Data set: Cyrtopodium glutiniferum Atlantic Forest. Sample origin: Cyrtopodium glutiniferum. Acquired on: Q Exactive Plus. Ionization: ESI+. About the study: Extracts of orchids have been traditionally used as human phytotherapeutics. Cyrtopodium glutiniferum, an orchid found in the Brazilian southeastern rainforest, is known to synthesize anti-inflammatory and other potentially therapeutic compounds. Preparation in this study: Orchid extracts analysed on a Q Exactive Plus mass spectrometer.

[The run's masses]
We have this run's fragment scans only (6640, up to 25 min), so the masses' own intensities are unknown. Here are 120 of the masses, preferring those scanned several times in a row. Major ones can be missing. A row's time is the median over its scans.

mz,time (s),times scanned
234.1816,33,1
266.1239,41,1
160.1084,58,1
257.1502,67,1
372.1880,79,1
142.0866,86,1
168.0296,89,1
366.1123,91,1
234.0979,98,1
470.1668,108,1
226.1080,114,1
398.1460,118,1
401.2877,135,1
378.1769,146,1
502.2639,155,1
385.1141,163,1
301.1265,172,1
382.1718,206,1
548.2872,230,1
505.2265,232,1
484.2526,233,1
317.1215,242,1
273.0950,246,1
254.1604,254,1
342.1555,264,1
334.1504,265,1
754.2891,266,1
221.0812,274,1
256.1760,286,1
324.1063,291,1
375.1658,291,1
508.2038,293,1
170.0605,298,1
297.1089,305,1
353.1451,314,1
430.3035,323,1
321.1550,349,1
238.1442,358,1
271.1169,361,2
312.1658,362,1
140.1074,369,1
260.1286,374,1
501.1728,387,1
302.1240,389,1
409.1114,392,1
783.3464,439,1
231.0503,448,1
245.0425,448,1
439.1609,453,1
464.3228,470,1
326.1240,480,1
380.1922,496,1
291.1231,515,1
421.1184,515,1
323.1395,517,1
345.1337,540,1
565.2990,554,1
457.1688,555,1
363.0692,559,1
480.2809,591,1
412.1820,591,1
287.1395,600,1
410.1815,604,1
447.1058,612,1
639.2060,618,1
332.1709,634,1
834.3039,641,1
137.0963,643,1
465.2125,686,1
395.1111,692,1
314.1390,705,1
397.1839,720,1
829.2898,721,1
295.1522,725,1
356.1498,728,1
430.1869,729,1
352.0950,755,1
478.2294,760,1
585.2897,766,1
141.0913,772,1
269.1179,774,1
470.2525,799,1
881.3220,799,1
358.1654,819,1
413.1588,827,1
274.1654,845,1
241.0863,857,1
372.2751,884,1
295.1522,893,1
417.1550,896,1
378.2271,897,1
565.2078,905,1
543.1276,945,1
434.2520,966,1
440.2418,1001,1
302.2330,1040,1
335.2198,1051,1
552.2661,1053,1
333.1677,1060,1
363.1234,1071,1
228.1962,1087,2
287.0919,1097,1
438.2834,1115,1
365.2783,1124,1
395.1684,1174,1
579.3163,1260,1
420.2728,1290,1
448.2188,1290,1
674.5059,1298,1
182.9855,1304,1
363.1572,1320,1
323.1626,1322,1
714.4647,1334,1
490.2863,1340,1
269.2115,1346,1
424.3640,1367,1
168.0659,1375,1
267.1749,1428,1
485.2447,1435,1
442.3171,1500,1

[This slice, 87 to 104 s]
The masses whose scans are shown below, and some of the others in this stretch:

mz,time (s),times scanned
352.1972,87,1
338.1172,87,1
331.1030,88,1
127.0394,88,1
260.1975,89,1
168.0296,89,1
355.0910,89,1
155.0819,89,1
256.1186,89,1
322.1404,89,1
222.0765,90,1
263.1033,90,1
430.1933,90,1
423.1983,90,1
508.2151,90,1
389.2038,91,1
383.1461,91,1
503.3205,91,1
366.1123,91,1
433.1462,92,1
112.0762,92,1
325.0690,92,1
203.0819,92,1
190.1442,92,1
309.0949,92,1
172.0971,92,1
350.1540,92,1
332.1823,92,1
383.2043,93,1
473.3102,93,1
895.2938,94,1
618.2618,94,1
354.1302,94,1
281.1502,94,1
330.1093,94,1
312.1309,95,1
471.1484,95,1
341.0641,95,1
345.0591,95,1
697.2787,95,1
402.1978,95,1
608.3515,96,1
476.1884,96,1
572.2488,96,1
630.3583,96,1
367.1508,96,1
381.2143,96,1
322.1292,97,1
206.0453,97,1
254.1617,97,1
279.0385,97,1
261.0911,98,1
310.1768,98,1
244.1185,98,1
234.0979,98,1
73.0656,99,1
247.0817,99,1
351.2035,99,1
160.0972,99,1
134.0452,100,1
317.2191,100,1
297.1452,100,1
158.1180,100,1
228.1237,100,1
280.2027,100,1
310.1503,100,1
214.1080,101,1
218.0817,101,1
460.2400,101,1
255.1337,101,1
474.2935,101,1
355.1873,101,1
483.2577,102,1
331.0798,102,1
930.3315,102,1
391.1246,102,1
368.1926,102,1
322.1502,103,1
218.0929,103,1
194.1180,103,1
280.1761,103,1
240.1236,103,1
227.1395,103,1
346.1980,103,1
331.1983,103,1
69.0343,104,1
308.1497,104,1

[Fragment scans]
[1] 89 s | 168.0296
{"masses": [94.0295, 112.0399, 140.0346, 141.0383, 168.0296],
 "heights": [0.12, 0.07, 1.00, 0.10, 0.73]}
The ion is C7H6NO4+. Likely class: Pyridines and derivatives.
Peak formulas, by exact mass: 94.0295 = C5H4NO+; 112.0399 = C5H6NO2+; 140.0346 = C6H6NO3+; 168.0296 = C7H6NO4+ precursor

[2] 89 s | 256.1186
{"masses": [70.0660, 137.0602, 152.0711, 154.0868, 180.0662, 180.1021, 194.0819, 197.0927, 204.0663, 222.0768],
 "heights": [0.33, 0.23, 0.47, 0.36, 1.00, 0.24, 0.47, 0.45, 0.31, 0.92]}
C12H18NO5+; most likely C12H17NO5 as [M+H]+. No structure assigned.
Peak formulas, by exact mass: 70.0660 = C4H8N+; 137.0602 = C8H9O2+; 152.0711 = C8H10NO2+; 154.0868 = C8H12NO2+; 180.0662 = C9H10NO3+; 180.1021 = C10H14NO2+; 194.0819 = C10H12NO3+; 204.0663 = C11H10NO3+; 222.0768 = C11H12NO4+

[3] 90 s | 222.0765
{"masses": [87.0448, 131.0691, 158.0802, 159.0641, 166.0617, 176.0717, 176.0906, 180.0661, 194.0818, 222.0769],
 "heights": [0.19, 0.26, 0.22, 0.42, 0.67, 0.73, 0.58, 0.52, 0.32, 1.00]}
C11H12NO4+; most likely C11H11NO4 as [M+H]+. No structure assigned.

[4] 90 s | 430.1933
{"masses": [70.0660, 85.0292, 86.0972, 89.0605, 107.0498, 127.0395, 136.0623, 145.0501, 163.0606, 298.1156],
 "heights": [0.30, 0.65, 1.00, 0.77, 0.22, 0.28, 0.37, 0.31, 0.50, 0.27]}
The ion is C16H32NO12+.
Peak formulas, by exact mass: 85.0292 = C4H5O2+; 89.0605 = C4H9O2+; 107.0498 = C7H7O+; 127.0395 = C6H7O3+; 145.0501 = C6H9O4+; 163.0606 = C6H11O5+; 298.1156 = C10H20NO9+

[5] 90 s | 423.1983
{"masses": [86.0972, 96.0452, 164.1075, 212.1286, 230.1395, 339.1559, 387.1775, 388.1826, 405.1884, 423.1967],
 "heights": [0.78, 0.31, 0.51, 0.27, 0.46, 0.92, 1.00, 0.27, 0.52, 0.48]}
C17H31N2O10+; most likely C17H30N2O10 as [M+H]+. No structure assigned. Likely class: Carboxylic acids and derivatives.
Peak formulas, by exact mass: 86.0972 = C5H12N+; 96.0452 = C5H6NO+; 164.1075 = C10H14NO+; 212.1286 = C11H18NO3+; 230.1395 = C11H20NO4+; 339.1559 = C16H23N2O6+; 387.1775 = C17H27N2O8+; 405.1884 = C17H29N2O9+; 423.1967 = C17H31N2O10+ precursor
Structure candidates for C17H30N2O10 [M+H]+, most likely first: N-Fructosyl isoleucylglutamate, CCC(C)C(NCC1(O)OCC(O)C(O)C1O)C(=O)NC(CCC(=O)O)C(=O)O: 0.14; CC(C)CC(NCC(=O)C(O)C(O)C(O)CO)C(=O)NC(CCC(=O)O)C(=O)O (in silico): 0.10; not listed: 0.76

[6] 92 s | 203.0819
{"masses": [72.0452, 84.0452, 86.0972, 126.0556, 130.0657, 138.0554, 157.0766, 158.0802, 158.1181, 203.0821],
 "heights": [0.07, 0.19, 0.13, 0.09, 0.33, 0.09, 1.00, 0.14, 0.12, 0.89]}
The ion is C11H11N2O2+.
Peak formulas, by exact mass: 72.0452 = C3H6NO+; 84.0452 = C4H6NO+; 126.0556 = C6H8NO2+; 130.0657 = C9H8N+; 138.0554 = C7H8NO2+; 157.0766 = C10H9N2+; 203.0821 = C11H11N2O2+ precursor

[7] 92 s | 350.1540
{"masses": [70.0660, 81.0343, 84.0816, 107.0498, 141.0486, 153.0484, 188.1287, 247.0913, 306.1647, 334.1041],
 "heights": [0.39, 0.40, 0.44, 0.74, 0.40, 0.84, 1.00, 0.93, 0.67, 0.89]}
Neutral losses: CO2 to 306.1647. By mass alone: 107.0498 C7H7O+, 84.0816 C5H10N+, 81.0343 C5H5O+, 70.0660 C4H8N+. Possible markers: 84.0816 (lysine or pipecolate immonium), 70.0660 (proline immonium). No confident formula. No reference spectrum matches.

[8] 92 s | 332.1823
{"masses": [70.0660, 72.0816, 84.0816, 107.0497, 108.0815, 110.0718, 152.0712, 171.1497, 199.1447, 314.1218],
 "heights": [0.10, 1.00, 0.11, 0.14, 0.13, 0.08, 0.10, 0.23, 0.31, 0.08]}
Tentative composition C14H26N3O6+.
Peak formulas, by exact mass: 70.0660 = C4H8N+; 72.0816 = C4H10N+; 84.0816 = C5H10N+; 107.0497 = C7H7O+; 108.0815 = C7H10N+; 110.0718 = C5H8N3+; 152.0712 = C8H10NO2+; 171.1497 = C9H19N2O+; 199.1447 = C10H19N2O2+
Structure candidates for C14H25N3O6 [M+H]+, most likely first: Val-Val-Asp, CC(C)C(N)C(=O)NC(C(=O)NC(CC(=O)O)C(=O)O)C(C)C: 0.10; Val-Asp-Val, CC(C)C(N)C(=O)NC(CC(=O)O)C(=O)NC(C(=O)O)C(C)C: 0.09; not listed: 0.81

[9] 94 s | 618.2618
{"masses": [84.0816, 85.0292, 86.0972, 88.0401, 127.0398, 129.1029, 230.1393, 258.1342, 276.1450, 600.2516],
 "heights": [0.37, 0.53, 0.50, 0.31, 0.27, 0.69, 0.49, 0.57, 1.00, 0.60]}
C24H44NO17+; most likely C24H43NO17 as [M+H]+. No structure assigned.
Peak formulas, by exact mass: 84.0816 = C5H10N+; 85.0292 = C4H5O2+; 86.0972 = C5H12N+; 88.0401 = C3H6NO2+; 127.0398 = C6H7O3+; 230.1393 = C11H20NO4+; 258.1342 = C12H20NO5+; 276.1450 = C12H22NO6+; 600.2516 = C24H42NO16+

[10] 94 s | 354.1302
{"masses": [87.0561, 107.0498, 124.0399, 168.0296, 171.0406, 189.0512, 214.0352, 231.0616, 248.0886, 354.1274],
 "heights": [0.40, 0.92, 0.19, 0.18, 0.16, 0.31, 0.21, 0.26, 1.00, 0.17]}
C15H20N3O7+; most likely C15H19N3O7 as [M+H]+. No structure assigned.
Peak formulas, by exact mass: 87.0561 = C3H7N2O+; 107.0498 = C7H7O+; 124.0399 = C6H6NO2+; 168.0296 = C7H6NO4+; 171.0406 = C6H7N2O4+; 189.0512 = C6H9N2O5+; 214.0352 = C8H8NO6+; 231.0616 = C8H11N2O6+; 248.0886 = C8H14N3O6+; 354.1274 = C15H20N3O7+ precursor

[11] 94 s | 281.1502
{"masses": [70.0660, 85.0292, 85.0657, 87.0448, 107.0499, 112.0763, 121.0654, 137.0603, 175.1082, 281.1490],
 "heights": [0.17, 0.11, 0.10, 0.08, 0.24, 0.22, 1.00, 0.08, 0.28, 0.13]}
The ion is C14H21N2O4+.
Peak formulas, by exact mass: 70.0660 = C4H8N+; 85.0292 = C4H5O2+; 85.0657 = C5H9O+; 87.0448 = C4H7O2+; 107.0499 = C7H7O+; 112.0763 = C6H10NO+; 121.0654 = C8H9O+; 137.0603 = C8H9O2+; 175.1082 = C7H15N2O3+; 281.1490 = C14H21N2O4+ precursor

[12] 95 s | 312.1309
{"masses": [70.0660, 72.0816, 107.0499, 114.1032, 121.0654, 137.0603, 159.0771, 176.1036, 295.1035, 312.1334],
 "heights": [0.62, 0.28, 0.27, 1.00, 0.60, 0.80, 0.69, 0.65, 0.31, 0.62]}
Formula C12H17N5O5 ([M+H]+), rings plus double bonds: 7. No structure assigned.
Peak formulas, by exact mass: 70.0660 = C4H8N+; 72.0816 = C4H10N+; 107.0499 = C7H7O+; 114.1032 = C5H12N3+; 121.0654 = C8H9O+; 137.0603 = C8H9O2+; 159.0771 = C6H11N2O3+; 176.1036 = C6H14N3O3+; 312.1334 = C12H18N5O5+ precursor

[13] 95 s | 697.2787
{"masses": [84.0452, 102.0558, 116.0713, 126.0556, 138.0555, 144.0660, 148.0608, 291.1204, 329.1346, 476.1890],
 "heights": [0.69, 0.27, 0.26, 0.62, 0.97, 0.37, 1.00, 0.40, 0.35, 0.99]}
C27H45N4O17+; most likely C27H44N4O17 as [M+H]+. No structure assigned.
Peak formulas, by exact mass: 84.0452 = C4H6NO+; 102.0558 = C4H8NO2+; 116.0713 = C5H10NO2+; 126.0556 = C6H8NO2+; 138.0555 = C7H8NO2+; 144.0660 = C6H10NO3+; 148.0608 = C5H10NO4+; 291.1204 = C11H19N2O7+; 476.1890 = C19H30N3O11+
Structure candidates for C27H44N4O17 [M+H]+, most likely first: (NAG)(NAM)-Ae, CC(=O)NC1C(OC2C(CO)OC(O)C(NC(C)=O)C2OC(C)C(=O)NC(C)C(=O)NC(CCC(=O)O)C(=O)O)OC(CO)C(O)C1O: 0.46; not listed: 0.54

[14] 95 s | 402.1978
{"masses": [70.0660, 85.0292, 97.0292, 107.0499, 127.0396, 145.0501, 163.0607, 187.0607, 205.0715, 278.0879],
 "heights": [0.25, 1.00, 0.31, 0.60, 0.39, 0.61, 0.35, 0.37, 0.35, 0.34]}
By mass alone: 163.0607 C6H11O5+, 145.0501 C6H9O4+, 127.0396 C6H7O3+, 107.0499 C7H7O+, 97.0292 C5H5O2+, 85.0292 C4H5O2+. Possible markers: 163.0607 (hexose oxonium). No confident formula. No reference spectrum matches.

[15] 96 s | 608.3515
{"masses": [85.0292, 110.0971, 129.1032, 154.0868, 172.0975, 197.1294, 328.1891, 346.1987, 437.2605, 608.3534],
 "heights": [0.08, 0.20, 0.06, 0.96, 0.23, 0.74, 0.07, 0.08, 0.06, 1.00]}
By mass alone: 172.0975 C8H14NO3+, 154.0868 C8H12NO2+, 129.1032 C6H13N2O+, 110.0971 C7H12N+, 85.0292 C4H5O2+. Candidate ion formulas, none certain: C26H50N5O11+, score 0.14. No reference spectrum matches.

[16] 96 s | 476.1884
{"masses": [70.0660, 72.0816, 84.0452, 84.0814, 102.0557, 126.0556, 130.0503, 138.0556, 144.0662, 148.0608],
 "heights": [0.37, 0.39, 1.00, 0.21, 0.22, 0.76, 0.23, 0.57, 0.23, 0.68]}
Tentatively (anNAM)-Ae, CC(=O)NC1C2OCC(O2)C(O)C1OC(C)C(=O)NC(C)C(=O)NC(CCC(=O)O)C(=O)O or a related isomer (C19H29N3O11, [M+H]+). This ion alone may not settle the call.
Peak formulas, by exact mass: 70.0660 = C4H8N+; 72.0816 = C4H10N+; 84.0452 = C4H6NO+; 84.0814 = C5H10N+; 102.0557 = C4H8NO2+; 126.0556 = C6H8NO2+; 130.0503 = C5H8NO3+; 138.0556 = C7H8NO2+; 144.0662 = C6H10NO3+; 148.0608 = C5H10NO4+

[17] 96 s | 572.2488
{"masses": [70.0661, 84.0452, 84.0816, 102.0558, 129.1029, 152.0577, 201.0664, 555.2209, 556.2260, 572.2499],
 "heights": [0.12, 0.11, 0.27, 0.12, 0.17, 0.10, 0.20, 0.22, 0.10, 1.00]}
By mass alone: 129.1029 C6H13N2O+, 102.0558 C4H8NO2+, 84.0816 C5H10N+, 84.0452 C4H6NO+. Possible markers: 84.0816 (lysine or pipecolate immonium), 84.0452 (glutamate or glutamine fragment). No confident formula. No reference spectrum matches.

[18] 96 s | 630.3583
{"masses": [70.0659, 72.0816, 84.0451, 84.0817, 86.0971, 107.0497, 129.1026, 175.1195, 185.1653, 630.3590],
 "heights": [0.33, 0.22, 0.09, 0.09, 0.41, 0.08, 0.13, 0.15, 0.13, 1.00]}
By mass alone: 129.1026 C6H13N2O+, 107.0497 C7H7O+, 86.0971 C5H12N+, 84.0817 C5H10N+, 84.0451 C4H6NO+, 72.0816 C4H10N+, 70.0659 C4H8N+. Possible markers: 86.0971 (leucine or isoleucine immonium), 84.0817 (lysine or pipecolate immonium), 84.0451 (glutamate or glutamine fragment). No confident formula. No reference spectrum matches.

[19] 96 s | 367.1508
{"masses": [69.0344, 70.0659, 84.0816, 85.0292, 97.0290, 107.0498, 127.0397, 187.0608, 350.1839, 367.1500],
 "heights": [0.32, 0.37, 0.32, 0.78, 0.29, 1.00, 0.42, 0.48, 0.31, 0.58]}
C17H23N2O7+; most likely C17H22N2O7 as [M+H]+. No structure assigned. This scan alone may not settle the call.
Peak formulas, by exact mass: 69.0344 = C4H5O+; 70.0659 = C4H8N+; 84.0816 = C5H10N+; 85.0292 = C4H5O2+; 97.0290 = C5H5O2+; 107.0498 = C7H7O+; 127.0397 = C6H7O3+; 187.0608 = C8H11O5+; 367.1500 = C17H23N2O7+ precursor
Structure candidates for C17H22N2O7 [M+H]+, most likely first: 1-beta-D-Glucopyranosyl-L-tryptophan, NC(Cc1cn(C2OC(CO)C(O)C(O)C2O)c2ccccc12)C(=O)O: 0.09; Tryptophan 2-C-mannoside, NC(Cc1c(C2OC(CO)C(O)C(O)C2O)[nH]c2ccccc12)C(=O)O: 0.05; not listed: 0.86

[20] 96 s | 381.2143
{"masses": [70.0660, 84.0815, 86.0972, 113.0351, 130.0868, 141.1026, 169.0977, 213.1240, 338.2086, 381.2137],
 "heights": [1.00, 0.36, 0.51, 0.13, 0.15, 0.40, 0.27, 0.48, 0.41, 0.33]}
Tentative composition C18H29N4O5+.
Peak formulas, by exact mass: 70.0660 = C4H8N+; 84.0815 = C5H10N+; 86.0972 = C5H12N+; 113.0351 = C4H5N2O2+; 130.0868 = C6H12NO2+; 141.1026 = C7H13N2O+; 169.0977 = C8H13N2O2+; 213.1240 = C10H17N2O3+; 338.2086 = C17H28N3O4+; 381.2137 = C18H29N4O5+ precursor
Structure candidates for C18H28N4O5 [M+H]+, most likely first: CC(N)C(=O)N1CCCC1C(=O)N1CCCC1C(=O)N1CCCC1C(=O)O (in silico): 0.11; CC(NC(=O)C1CCCN1)C(=O)N1CCCC1C(=O)N1CCCC1C(=O)O (in silico): 0.03; not listed: 0.86

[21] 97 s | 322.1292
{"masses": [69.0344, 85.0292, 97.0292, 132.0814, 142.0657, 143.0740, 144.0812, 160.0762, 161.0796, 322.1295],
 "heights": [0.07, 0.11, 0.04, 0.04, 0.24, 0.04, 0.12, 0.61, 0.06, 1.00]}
C16H20NO6+; most likely C16H19NO6 as [M+H]+. No structure assigned.
Peak formulas, by exact mass: 69.0344 = C4H5O+; 85.0292 = C4H5O2+; 97.0292 = C5H5O2+; 132.0814 = C9H10N+; 142.0657 = C10H8N+; 144.0812 = C10H10N+; 160.0762 = C10H10NO+; 322.1295 = C16H20NO6+ precursor

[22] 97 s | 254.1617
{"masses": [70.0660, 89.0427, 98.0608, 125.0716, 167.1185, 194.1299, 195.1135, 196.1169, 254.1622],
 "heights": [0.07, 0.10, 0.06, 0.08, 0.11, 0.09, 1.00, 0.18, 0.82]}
Tentatively Verpacamide A, NC(N)=NCCCC1NC(=O)C2CCCN2C1=O or a related isomer (C11H19N5O2, [M+H]+). Likely class: Carboxylic acids and derivatives.
Peak formulas, by exact mass: 70.0660 = C4H8N+; 98.0608 = C5H8NO+; 125.0716 = C6H9N2O+; 167.1185 = C9H15N2O+; 194.1299 = C10H16N3O+; 195.1135 = C10H15N2O2+; 254.1622 = C11H20N5O2+ precursor

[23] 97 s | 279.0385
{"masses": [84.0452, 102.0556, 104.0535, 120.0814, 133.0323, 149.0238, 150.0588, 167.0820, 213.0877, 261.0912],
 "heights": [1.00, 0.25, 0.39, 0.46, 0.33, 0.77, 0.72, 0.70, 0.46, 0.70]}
By mass alone: 167.0820 C8H11N2O2+, 149.0238 C8H5O3+, 102.0556 C4H8NO2+, 84.0452 C4H6NO+. Possible markers: 149.0238 (phthalate), 84.0452 (glutamate or glutamine fragment). No confident formula. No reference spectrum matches.

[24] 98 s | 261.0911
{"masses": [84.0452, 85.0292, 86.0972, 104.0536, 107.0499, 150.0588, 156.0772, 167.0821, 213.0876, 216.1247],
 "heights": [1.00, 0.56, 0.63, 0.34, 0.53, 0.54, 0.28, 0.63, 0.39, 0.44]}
C10H17N2O4S+; most likely C10H16N2O4S as [M+H]+. No structure assigned. Likely class: Carboxylic acids and derivatives.
Peak formulas, by exact mass: 84.0452 = C4H6NO+; 85.0292 = C4H5O2+; 86.0972 = C5H12N+; 104.0536 = C4H10NS+; 107.0499 = C7H7O+; 150.0588 = C5H12NO2S+; 167.0821 = C8H11N2O2+; 213.0876 = C9H13N2O4+

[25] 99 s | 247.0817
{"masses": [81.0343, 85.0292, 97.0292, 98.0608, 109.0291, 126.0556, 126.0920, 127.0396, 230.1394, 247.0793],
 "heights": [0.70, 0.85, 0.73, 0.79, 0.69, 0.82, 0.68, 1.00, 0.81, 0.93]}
Neutral losses: C6H10O5 to 85.0292. By mass alone: 127.0396 C6H7O3+, 126.0920 C7H12NO+, 126.0556 C6H8NO2+, 109.0291 C6H5O2+, 98.0608 C5H8NO+, 97.0292 C5H5O2+, 85.0292 C4H5O2+, 81.0343 C5H5O+. No confident formula. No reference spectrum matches.

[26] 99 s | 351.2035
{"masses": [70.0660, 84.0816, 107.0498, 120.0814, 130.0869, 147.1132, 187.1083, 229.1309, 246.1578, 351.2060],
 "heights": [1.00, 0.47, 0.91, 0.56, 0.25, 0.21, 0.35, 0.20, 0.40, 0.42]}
Tentative composition C17H27N4O4+.
Peak formulas, by exact mass: 70.0660 = C4H8N+; 84.0816 = C5H10N+; 107.0498 = C7H7O+; 120.0814 = C8H10N+; 130.0869 = C6H12NO2+; 147.1132 = C6H15N2O2+; 187.1083 = C8H15N2O3+; 229.1309 = C9H17N4O3+; 351.2060 = C17H27N4O4+ precursor

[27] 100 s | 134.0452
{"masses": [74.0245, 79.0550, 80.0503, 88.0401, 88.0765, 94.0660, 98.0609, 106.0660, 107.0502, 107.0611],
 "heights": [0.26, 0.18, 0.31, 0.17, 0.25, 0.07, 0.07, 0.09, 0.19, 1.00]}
The ion is C4H8NO4+. Much of the strong signal is not assigned to this ion.

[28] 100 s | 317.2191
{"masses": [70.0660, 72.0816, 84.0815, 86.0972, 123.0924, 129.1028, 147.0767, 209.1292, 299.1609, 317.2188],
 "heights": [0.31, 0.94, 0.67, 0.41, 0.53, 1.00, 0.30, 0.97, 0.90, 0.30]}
C14H29N4O4+; most likely C14H28N4O4 as [M+H]+. No structure assigned.
Peak formulas, by exact mass: 70.0660 = C4H8N+; 72.0816 = C4H10N+; 84.0815 = C5H10N+; 86.0972 = C5H12N+; 123.0924 = C7H11N2+; 129.1028 = C6H13N2O+; 147.0767 = C5H11N2O3+; 209.1292 = C11H17N2O2+; 317.2188 = C14H29N4O4+ precursor
Structure candidates for C14H28N4O4 [M+H]+, most likely first: Lys-Gly-Ile, CCC(C)C(NC(=O)CNC(=O)C(N)CCCCN)C(=O)O: 0.14; Lys-Ala-Val, CC(NC(=O)C(N)CCCCN)C(=O)NC(C(=O)O)C(C)C: 0.10; Lys-Ile-Gly, CCC(C)C(NC(=O)C(N)CCCCN)C(=O)NCC(=O)O: 0.06; Lys-Val-Ala, CC(NC(=O)C(NC(=O)C(N)CCCCN)C(C)C)C(=O)O: 0.04; alanylvalyllysine, CC(N)C(=O)NC(C(=O)NC(CCCCN)C(=O)O)C(C)C: 0.03; not listed: 0.63

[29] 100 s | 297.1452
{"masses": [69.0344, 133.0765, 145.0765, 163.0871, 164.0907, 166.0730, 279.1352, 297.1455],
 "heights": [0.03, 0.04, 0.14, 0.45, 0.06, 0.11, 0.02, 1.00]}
C14H21N2O5+; most likely C14H20N2O5 as [M+H]+. No structure assigned. Likely class: Benzimidazoles.
Peak formulas, by exact mass: 69.0344 = C4H5O+; 133.0765 = C8H9N2+; 145.0765 = C9H9N2+; 163.0871 = C9H11N2O+; 279.1352 = C14H19N2O4+; 297.1455 = C14H21N2O5+ precursor
Structure candidates for C14H20N2O5 [M+H]+, most likely first: OCCc1nc2ccccc2n1CC(O)C(O)C(O)CO (in silico): 0.17; not listed: 0.83

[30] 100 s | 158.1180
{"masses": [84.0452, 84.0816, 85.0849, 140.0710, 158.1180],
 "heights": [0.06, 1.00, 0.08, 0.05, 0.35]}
C8H16NO2+; most likely C8H15NO2 as [M+H]+. No structure assigned.
Peak formulas, by exact mass: 84.0452 = C4H6NO+; 84.0816 = C5H10N+; 158.1180 = C8H16NO2+ precursor

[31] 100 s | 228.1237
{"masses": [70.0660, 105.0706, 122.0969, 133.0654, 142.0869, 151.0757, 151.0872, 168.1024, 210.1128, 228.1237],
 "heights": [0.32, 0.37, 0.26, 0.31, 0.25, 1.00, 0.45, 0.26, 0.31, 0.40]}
C11H18NO4+; most likely C11H17NO4 as [M+H]+. No structure assigned.
Peak formulas, by exact mass: 70.0660 = C4H8N+; 105.0706 = C8H9+; 122.0969 = C8H12N+; 133.0654 = C9H9O+; 142.0869 = C7H12NO2+; 151.0757 = C9H11O2+; 168.1024 = C9H14NO2+; 210.1128 = C11H16NO3+; 228.1237 = C11H18NO4+ precursor

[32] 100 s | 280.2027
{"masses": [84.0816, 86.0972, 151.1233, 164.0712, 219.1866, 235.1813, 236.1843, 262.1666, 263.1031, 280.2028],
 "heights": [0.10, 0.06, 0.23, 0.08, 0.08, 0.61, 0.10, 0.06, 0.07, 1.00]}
Neutral losses: CH3NO to 235.1813. By mass alone: 151.1233 C9H15N2+, 86.0972 C5H12N+, 84.0816 C5H10N+. Possible markers: 84.0816 (lysine or pipecolate immonium). Candidate ion formulas, none certain: C15H26N3O2+, score 0.40. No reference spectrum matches.

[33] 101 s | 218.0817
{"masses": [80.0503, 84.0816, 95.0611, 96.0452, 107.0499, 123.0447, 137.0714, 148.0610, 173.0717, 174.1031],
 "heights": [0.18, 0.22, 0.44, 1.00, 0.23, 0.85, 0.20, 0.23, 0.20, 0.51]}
Tentative composition C12H12NO3+. May be an in-source fragment.
Peak formulas, by exact mass: 80.0503 = C5H6N+; 96.0452 = C5H6NO+; 107.0499 = C7H7O+; 123.0447 = C7H7O2+

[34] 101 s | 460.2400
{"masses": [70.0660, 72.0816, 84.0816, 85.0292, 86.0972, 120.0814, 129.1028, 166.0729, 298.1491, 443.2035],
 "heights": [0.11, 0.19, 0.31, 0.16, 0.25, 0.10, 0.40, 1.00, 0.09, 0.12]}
Tentative composition C18H38NO12+. This ion alone may not settle the call.

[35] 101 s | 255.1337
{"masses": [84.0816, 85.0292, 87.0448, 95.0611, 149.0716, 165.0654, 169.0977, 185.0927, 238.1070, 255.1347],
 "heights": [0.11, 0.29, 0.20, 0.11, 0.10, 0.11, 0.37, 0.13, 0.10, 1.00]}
Neutral losses: NH3 to 238.1070. Candidate ion formulas, none certain: C12H19N2O4+, score 0.85. Top candidate: [M+H]+ of C12H18N2O4. Under C12H19N2O4+: assigned product ions: 185.0927 C8H13N2O3+, 169.0977 C8H13N2O2+, 149.0716 C8H9N2O+, 95.0611 C5H7N2+, 87.0448 C4H7O2+, 85.0292 C4H5O2+, 84.0816 C5H10N+. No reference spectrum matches.

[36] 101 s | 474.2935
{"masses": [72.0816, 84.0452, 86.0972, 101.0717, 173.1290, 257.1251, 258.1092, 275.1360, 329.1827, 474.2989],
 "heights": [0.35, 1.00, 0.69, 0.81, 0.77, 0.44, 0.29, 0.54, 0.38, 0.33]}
Tentative composition C21H40N5O7+.
Peak formulas, by exact mass: 72.0816 = C4H10N+; 84.0452 = C4H6NO+; 86.0972 = C5H12N+; 101.0717 = C4H9N2O+; 173.1290 = C8H17N2O2+; 257.1251 = C10H17N4O4+; 258.1092 = C10H16N3O5+; 275.1360 = C10H19N4O5+; 329.1827 = C14H25N4O5+; 474.2989 = C21H40N5O7+ precursor

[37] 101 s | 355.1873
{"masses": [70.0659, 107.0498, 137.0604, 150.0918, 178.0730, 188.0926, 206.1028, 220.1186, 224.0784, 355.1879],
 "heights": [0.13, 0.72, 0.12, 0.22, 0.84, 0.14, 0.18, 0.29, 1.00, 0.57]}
By mass alone: 150.0918 C9H12NO+, 137.0604 C8H9O2+, 107.0498 C7H7O+, 70.0659 C4H8N+. No confident formula. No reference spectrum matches.

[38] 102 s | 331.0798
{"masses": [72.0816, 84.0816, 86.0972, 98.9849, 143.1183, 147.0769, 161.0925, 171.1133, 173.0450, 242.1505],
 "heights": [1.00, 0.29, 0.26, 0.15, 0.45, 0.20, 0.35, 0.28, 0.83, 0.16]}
By mass alone: 171.1133 C8H15N2O2+, 161.0925 C6H13N2O3+, 147.0769 C5H11N2O3+, 143.1183 C7H15N2O+, 86.0972 C5H12N+, 84.0816 C5H10N+, 72.0816 C4H10N+. Possible markers: 86.0972 (leucine or isoleucine immonium), 84.0816 (lysine or pipecolate immonium). No confident formula. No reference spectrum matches.

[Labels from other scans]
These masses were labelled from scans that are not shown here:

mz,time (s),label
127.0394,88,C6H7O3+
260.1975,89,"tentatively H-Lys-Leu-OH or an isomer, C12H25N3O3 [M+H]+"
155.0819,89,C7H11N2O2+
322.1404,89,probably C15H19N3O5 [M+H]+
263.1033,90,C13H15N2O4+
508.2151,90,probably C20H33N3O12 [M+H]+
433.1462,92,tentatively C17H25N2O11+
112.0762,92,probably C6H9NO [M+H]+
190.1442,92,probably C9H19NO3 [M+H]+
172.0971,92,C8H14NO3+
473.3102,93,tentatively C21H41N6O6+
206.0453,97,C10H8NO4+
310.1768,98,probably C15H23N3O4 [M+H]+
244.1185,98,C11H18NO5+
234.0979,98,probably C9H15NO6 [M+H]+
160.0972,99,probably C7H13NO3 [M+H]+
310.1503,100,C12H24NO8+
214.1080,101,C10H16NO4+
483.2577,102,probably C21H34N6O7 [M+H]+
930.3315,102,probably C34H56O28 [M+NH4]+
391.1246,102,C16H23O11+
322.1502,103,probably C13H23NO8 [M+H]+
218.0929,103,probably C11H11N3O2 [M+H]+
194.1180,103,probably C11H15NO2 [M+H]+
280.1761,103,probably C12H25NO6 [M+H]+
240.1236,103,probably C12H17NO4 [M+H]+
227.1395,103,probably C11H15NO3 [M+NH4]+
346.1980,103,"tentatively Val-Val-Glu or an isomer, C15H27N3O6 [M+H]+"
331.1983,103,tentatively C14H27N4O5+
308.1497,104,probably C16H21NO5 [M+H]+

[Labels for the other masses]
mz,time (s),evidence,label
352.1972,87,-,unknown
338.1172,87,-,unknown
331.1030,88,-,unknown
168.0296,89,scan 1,C7H6NO4+
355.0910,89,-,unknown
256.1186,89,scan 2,probably C12H17NO5 [M+H]+
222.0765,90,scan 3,probably C11H11NO4 [M+H]+
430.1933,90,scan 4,C16H32NO12+
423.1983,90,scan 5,probably C17H30N2O10 [M+H]+
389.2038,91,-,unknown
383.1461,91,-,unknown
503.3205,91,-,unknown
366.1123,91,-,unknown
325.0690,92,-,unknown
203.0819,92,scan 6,C11H11N2O2+
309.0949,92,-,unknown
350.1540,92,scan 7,unknown
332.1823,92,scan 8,tentatively C14H26N3O6+
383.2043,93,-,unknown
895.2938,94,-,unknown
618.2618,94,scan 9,probably C24H43NO17 [M+H]+
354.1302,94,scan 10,probably C15H19N3O7 [M+H]+
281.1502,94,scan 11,C14H21N2O4+
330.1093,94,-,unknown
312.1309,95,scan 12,probably C12H17N5O5 [M+H]+
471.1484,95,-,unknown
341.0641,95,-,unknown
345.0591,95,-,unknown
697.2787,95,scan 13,probably C27H44N4O17 [M+H]+
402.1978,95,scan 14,unknown
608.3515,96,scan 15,unknown
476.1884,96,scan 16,"tentatively (anNAM)-Ae or an isomer, C19H29N3O11 [M+H]+"
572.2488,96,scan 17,unknown
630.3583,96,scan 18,unknown
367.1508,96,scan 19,probably C17H22N2O7 [M+H]+
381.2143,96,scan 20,tentatively C18H29N4O5+
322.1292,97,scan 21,probably C16H19NO6 [M+H]+
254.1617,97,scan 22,"tentatively Verpacamide A or an isomer, C11H19N5O2 [M+H]+"
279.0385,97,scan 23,unknown
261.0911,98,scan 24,probably C10H16N2O4S [M+H]+
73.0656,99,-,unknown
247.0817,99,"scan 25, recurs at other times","unknown (perhaps background, or a peak's tail)"
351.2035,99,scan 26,tentatively C17H27N4O4+
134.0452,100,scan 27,probably C4H8NO4+ (the spectrum may be mixed)
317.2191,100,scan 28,probably C14H28N4O4 [M+H]+
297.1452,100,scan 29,probably C14H20N2O5 [M+H]+
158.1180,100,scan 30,probably C8H15NO2 [M+H]+
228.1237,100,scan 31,probably C11H17NO4 [M+H]+
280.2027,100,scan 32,unknown
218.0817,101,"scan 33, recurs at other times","tentatively C12H12NO3+ (perhaps background, or a peak's tail)"
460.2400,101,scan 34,tentatively C18H38NO12+
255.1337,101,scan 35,unknown
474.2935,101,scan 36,tentatively C21H40N5O7+
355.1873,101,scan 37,unknown
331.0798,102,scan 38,unknown
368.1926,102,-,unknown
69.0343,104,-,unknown